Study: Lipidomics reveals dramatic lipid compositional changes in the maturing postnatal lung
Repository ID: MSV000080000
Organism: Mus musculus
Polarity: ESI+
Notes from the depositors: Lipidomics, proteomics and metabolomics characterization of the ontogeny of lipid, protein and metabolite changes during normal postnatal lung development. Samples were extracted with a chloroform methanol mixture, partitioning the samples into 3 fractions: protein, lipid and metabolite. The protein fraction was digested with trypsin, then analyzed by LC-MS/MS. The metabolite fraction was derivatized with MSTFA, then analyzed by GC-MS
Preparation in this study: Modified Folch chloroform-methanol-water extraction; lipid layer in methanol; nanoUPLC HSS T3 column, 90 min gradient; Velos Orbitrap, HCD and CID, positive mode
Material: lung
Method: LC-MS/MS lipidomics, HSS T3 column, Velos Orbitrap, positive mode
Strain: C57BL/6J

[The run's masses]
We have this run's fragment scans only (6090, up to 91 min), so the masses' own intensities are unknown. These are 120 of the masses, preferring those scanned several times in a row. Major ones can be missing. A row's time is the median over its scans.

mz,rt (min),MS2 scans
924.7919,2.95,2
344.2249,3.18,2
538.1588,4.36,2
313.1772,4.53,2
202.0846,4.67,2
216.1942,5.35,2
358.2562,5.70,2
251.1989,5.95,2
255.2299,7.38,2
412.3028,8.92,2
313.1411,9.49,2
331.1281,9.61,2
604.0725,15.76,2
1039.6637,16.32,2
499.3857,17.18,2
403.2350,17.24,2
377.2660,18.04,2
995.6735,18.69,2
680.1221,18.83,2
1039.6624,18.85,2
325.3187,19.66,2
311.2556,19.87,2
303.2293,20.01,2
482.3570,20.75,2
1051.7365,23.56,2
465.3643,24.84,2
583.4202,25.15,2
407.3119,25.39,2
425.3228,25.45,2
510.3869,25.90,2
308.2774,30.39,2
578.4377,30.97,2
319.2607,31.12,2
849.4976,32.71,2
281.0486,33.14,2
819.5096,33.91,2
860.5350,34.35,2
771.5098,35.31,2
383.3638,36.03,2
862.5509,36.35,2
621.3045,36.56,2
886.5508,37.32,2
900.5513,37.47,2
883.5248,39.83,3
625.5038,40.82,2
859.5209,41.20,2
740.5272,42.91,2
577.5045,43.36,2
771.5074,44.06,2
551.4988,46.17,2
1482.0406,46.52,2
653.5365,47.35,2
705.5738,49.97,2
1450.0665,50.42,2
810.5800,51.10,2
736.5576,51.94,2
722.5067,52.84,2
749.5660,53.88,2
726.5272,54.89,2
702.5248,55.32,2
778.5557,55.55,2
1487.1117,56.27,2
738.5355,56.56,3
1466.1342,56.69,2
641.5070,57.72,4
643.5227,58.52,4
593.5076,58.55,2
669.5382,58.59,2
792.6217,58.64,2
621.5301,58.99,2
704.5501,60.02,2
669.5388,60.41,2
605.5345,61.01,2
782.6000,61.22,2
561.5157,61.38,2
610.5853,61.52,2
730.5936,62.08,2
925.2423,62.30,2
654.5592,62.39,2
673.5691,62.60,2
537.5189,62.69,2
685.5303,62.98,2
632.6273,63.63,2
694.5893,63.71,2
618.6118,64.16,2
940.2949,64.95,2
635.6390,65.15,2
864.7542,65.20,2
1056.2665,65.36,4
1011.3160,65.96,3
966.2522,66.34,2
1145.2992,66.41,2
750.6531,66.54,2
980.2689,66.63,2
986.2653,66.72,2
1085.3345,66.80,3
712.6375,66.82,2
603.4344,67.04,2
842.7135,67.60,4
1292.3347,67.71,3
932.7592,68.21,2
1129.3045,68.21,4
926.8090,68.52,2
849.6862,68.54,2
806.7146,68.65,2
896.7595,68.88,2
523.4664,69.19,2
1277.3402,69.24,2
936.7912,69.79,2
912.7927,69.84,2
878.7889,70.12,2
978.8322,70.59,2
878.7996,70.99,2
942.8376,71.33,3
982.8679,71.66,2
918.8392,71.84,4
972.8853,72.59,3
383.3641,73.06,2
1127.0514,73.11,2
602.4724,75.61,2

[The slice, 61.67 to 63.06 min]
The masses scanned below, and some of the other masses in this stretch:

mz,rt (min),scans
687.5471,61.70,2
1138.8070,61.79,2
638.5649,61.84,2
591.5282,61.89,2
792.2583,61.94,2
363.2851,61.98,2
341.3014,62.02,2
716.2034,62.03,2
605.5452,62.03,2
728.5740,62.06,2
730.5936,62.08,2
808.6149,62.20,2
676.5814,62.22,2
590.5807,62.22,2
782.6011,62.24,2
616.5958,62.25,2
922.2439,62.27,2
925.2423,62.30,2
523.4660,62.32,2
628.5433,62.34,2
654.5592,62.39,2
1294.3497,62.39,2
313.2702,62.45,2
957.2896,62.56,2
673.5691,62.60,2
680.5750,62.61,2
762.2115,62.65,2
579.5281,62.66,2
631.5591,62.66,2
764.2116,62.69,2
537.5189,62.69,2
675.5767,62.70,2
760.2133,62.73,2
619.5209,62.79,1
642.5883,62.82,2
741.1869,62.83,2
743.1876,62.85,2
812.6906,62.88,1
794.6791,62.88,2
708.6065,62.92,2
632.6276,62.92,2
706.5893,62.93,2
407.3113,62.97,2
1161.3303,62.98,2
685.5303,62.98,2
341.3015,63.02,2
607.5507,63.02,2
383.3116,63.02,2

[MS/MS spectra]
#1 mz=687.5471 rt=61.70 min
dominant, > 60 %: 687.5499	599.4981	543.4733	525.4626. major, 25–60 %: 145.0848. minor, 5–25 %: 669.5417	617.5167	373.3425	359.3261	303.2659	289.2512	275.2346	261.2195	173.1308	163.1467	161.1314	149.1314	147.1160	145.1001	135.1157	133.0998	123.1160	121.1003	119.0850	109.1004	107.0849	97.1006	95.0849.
By mass alone: 173.1308 C13H17+, 163.1467 C12H19+, 161.1314 C12H17+, 149.1314 C11H17+, 147.1160 C11H15+, 145.1001 C11H13+, 145.0848 C7H13O3+, 135.1157 C10H15+, 133.0998 C10H13+, 123.1160 C9H15+, 121.1003 C9H13+, 119.0850 C9H11+, 109.1004 C8H13+, 107.0849 C8H11+, 97.1006 C7H13+, 95.0849 C7H11+. Tentative formulas, best first: C43H75O6+ 0.24. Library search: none.

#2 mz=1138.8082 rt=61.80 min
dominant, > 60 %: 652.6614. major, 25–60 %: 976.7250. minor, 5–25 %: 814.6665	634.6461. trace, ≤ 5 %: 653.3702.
Ion formula probably C60H116NO18+.

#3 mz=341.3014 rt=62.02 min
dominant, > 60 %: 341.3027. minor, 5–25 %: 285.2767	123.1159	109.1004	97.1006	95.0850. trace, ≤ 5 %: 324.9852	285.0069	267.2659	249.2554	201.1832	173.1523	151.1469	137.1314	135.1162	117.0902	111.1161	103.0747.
Likely the lipid MG 18:0 (C21H42O4, [M+H-H2O]+).
Peaks: 95.0850: C7H11+; 97.1006: C7H13+; 103.0747: C5H11O2+; 109.1004: C8H13+; 111.1161: C8H15+; 117.0902: C6H13O2+; 123.1159: C9H15+; 135.1162: C10H15+; 137.1314: C10H17+; 151.1469: C11H19+; 173.1523: C10H21O2+; 201.1832: C12H25O2+; 249.2554: C18H33+ loss of C3H8O3; 267.2659: C18H35O+ loss of C3H6O2; 285.2767: C18H37O2+ loss of C3H4O; 341.3027: C21H41O3+ precursor

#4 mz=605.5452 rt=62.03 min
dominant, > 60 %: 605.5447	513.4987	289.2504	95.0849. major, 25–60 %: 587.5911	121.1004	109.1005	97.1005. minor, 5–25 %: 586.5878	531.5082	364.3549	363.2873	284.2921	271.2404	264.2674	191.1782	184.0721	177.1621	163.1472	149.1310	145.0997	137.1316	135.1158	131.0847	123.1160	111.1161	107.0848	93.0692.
Tentative formulas, best first: C39H73O4+ 0.85. Assuming C39H73O4+: fragment formulas: 531.5082 C36H67O2+, 513.4987 C36H65O+, 363.2873 C23H39O3+, 289.2504 C20H33O+, 271.2404 C20H31+, 191.1782 C14H23+, 177.1621 C13H21+, 163.1472 C12H19+, 149.1310 C11H17+, 145.0997 C11H13+, 137.1316 C10H17+, 135.1158 C10H15+, 131.0847 C10H11+, 123.1160 C9H15+, 121.1004 C9H13+, 111.1161 C8H15+, 109.1005 C8H13+, 107.0848 C8H11+, 97.1005 C7H13+, 95.0849 C7H11+, 93.0692 C7H9+. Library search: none.

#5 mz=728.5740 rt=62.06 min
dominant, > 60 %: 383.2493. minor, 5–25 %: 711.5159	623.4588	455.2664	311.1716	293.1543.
Composition C45H78NO6+; not identified further. This scan alone may not settle the call.

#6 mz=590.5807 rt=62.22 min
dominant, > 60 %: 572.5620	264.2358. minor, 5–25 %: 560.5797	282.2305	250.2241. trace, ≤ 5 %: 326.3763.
Composition C39H76NO2+; not identified further. This scan alone may not settle the call.

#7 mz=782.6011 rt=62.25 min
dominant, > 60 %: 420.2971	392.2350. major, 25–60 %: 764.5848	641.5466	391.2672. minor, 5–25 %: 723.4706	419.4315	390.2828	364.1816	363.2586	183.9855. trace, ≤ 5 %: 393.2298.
Composition C45H85NO7P+; not identified further. This scan alone may not settle the call.

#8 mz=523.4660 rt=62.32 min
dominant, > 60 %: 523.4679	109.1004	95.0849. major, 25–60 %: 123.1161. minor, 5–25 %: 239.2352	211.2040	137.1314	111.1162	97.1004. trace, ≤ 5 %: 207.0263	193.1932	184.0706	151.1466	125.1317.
Ion formula probably C33H63O4+.
Peaks: 95.0849: C7H11+; 97.1004: C7H13+; 109.1004: C8H13+; 111.1162: C8H15+; 123.1161: C9H15+; 125.1317: C9H17+; 137.1314: C10H17+; 151.1466: C11H19+; 193.1932: C14H25+; 211.2040: C14H27O+; 239.2352: C16H31O+; 523.4679: C33H63O4+ precursor

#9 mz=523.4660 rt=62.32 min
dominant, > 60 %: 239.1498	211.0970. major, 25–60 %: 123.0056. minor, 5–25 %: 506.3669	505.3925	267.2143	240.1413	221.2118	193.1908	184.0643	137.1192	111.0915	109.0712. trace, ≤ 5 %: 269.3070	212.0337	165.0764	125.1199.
Composition C33H63O4+; not identified further. This scan alone may not settle the call.

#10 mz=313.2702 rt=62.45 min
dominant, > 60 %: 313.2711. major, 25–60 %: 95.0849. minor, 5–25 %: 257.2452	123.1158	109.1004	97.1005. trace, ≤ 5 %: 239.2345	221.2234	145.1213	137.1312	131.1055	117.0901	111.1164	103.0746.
Likely the lipid MG 16:0 (C19H38O4, [M+H-H2O]+).
Peaks: 95.0849: C7H11+; 97.1005: C7H13+; 103.0746: C5H11O2+; 109.1004: C8H13+; 111.1164: C8H15+; 117.0901: C6H13O2+; 123.1158: C9H15+; 131.1055: C7H15O2+; 137.1312: C10H17+; 145.1213: C8H17O2+; 239.2345: C16H31O+ loss of C3H6O2; 257.2452: C16H33O2+ loss of C3H4O; 313.2711: C19H37O3+ precursor

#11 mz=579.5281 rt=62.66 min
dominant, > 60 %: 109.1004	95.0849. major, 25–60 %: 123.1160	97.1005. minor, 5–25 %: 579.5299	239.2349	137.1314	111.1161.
Ion formula probably C37H71O4+.
Peaks: 95.0849: C7H11+; 97.1005: C7H13+; 109.1004: C8H13+; 111.1161: C8H15+; 123.1160: C9H15+; 137.1314: C10H17+; 239.2349: C16H31O+; 579.5299: C37H71O4+ precursor

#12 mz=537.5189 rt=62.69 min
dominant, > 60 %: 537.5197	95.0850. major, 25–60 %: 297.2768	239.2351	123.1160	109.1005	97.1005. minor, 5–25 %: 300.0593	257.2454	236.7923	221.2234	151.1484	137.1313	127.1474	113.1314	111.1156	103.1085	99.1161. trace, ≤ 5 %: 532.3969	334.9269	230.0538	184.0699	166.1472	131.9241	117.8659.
Tentative formulas, best first: C35H69O3+ 0.80. The first would be C35H68O3 as [M+H]+. Assuming C35H69O3+: fragment formulas: 297.2768 C19H37O2+, 257.2454 C16H33O2+, 239.2351 C16H31O+, 137.1313 C10H17+, 127.1474 C9H19+, 123.1160 C9H15+, 113.1314 C8H17+, 111.1156 C8H15+, 109.1005 C8H13+, 99.1161 C7H15+, 97.1005 C7H13+, 95.0850 C7H11+. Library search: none.

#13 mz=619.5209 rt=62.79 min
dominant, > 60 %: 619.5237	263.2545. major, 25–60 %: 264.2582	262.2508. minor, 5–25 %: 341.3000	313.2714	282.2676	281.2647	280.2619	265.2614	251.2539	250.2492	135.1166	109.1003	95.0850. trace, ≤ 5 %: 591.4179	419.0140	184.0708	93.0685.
Ion formula probably C37H72NaO5+. Another ion of the same compound would help confirm this. Much of the strong signal is not assigned to this ion.

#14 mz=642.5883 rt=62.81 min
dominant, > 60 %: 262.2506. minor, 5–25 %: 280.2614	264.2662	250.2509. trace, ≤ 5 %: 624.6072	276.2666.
Ion formula probably C39H78NO5+. The selected precursor is its M+2 isotope peak.

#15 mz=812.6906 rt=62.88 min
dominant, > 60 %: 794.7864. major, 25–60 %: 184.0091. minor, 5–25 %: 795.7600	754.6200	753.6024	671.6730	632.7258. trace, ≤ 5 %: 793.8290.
Ion formula probably C48H94NO8+. Another ion of the same compound would help confirm this. Much of the strong signal is not assigned to this ion.

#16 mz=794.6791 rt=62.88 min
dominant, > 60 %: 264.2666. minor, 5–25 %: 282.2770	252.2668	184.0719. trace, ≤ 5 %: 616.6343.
Likely formula C48H93NO8 ([M+H-H2O]+, ion C48H92NO7+). Class: Sphingolipids.
Peaks: 252.2668: C17H34N+; 264.2666: C18H34N+; 282.2770: C18H36NO+; 616.6343: C42H82NO+

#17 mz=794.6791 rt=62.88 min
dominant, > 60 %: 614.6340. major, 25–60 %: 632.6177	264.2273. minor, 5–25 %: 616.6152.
Composition C48H92NO7+; not identified further. This scan alone may not settle the call.

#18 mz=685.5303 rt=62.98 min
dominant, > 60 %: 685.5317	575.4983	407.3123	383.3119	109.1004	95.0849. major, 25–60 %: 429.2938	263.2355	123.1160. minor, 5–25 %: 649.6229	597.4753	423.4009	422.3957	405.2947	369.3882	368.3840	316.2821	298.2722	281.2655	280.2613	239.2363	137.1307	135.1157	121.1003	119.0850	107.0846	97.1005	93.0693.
Likely formula C41H74O6 ([M+Na]+, ion C41H74NaO6+). Class: Glycerolipids.
Peaks: 93.0693: C7H9+; 95.0849: C7H11+; 97.1005: C7H13+; 107.0846: C8H11+; 109.1004: C8H13+; 119.0850: C9H11+; 121.1003: C9H13+; 123.1160: C9H15+; 135.1157: C10H15+; 137.1307: C10H17+; 239.2363: C16H31O+; 263.2355: C18H31O+; 405.2947: C23H42NaO4+; 407.3123: C25H43O4+; 429.2938: C25H42NaO4+; 685.5317: C41H74NaO6+ precursor

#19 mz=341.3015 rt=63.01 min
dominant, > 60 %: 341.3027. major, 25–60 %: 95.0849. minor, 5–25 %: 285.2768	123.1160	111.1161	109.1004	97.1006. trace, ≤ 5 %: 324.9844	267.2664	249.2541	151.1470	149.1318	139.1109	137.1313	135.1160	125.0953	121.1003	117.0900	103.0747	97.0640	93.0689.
Likely the lipid MG 18:0 (C21H42O4, [M+H-H2O]+).
Peaks: 93.0689: C7H9+; 95.0849: C7H11+; 97.0640: C6H9O+; 97.1006: C7H13+; 103.0747: C5H11O2+; 109.1004: C8H13+; 111.1161: C8H15+; 117.0900: C6H13O2+; 121.1003: C9H13+; 123.1160: C9H15+; 125.0953: C8H13O+; 135.1160: C10H15+; 137.1313: C10H17+; 139.1109: C9H15O+; 149.1318: C11H17+; 151.1470: C11H19+; 267.2664: C18H35O+ loss of C3H6O2; 285.2768: C18H37O2+ loss of C3H4O; 341.3027: C21H41O3+ precursor

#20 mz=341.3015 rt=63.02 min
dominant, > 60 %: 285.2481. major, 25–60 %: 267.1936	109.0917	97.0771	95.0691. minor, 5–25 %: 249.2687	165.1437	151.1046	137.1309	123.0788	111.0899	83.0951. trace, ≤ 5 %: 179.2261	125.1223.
Composition C21H41O3+; not identified further. This scan alone may not settle the call. Much of the strong signal is not assigned to this ion.

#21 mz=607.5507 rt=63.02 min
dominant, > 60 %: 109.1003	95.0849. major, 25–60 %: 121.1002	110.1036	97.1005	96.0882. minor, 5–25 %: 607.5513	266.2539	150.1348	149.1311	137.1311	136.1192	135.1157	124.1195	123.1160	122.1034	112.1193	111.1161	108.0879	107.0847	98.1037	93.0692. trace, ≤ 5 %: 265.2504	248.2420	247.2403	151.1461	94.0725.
Ion formula probably C39H73O4+.

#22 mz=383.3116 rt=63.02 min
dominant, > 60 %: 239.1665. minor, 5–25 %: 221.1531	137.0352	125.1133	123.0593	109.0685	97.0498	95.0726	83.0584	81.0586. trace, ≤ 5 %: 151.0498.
Composition C23H43O4+; not identified further. This scan alone may not settle the call.

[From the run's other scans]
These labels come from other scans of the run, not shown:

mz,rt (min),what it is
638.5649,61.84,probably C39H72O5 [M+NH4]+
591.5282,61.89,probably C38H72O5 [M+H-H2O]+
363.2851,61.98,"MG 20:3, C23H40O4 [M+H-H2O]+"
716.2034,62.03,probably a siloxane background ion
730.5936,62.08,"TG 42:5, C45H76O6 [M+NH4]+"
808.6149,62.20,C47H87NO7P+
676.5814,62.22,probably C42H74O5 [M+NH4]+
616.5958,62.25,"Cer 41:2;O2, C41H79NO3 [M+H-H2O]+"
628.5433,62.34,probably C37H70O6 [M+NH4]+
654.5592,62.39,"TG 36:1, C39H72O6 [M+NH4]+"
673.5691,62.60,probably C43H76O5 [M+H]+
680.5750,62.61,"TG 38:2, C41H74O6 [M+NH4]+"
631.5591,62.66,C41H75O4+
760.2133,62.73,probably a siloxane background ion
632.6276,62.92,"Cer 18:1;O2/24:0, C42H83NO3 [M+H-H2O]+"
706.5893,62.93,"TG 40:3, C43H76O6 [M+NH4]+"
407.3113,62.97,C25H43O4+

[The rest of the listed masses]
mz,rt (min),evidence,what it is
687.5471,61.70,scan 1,not assigned
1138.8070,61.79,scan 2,tentatively C60H116NO18+
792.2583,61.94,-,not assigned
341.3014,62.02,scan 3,"likely MG 18:0, C21H42O4 [M+H-H2O]+"
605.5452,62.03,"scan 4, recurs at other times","not assigned (perhaps background, or a peak's tail)"
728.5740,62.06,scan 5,probably C45H78NO6+
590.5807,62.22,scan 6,probably C39H76NO2+
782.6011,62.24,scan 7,probably C45H85NO7P+
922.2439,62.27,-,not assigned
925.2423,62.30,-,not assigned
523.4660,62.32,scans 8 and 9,tentatively C33H63O4+
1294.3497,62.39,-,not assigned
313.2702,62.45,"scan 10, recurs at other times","likely MG 16:0, C19H38O4 [M+H-H2O]+ (perhaps background, or a peak's tail)"
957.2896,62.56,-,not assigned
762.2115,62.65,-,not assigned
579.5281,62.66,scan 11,tentatively C37H71O4+
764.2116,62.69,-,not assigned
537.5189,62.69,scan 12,not assigned
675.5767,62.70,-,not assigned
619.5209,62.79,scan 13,tentatively C37H72NaO5+ (the spectrum may be mixed)
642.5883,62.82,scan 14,perhaps an isotope peak of C39H78NO5+
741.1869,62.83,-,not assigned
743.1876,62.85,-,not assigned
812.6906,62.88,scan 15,tentatively C48H94NO8+ (the spectrum may be mixed)
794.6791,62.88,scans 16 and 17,probably C48H93NO8 [M+H-H2O]+
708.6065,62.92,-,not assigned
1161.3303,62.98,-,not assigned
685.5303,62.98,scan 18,probably C41H74O6 [M+Na]+
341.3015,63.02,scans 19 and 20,"likely MG 18:0, C21H42O4 [M+H-H2O]+"
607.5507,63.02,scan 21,perhaps an isotope peak of C39H73O4+
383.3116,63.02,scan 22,probably C23H43O4+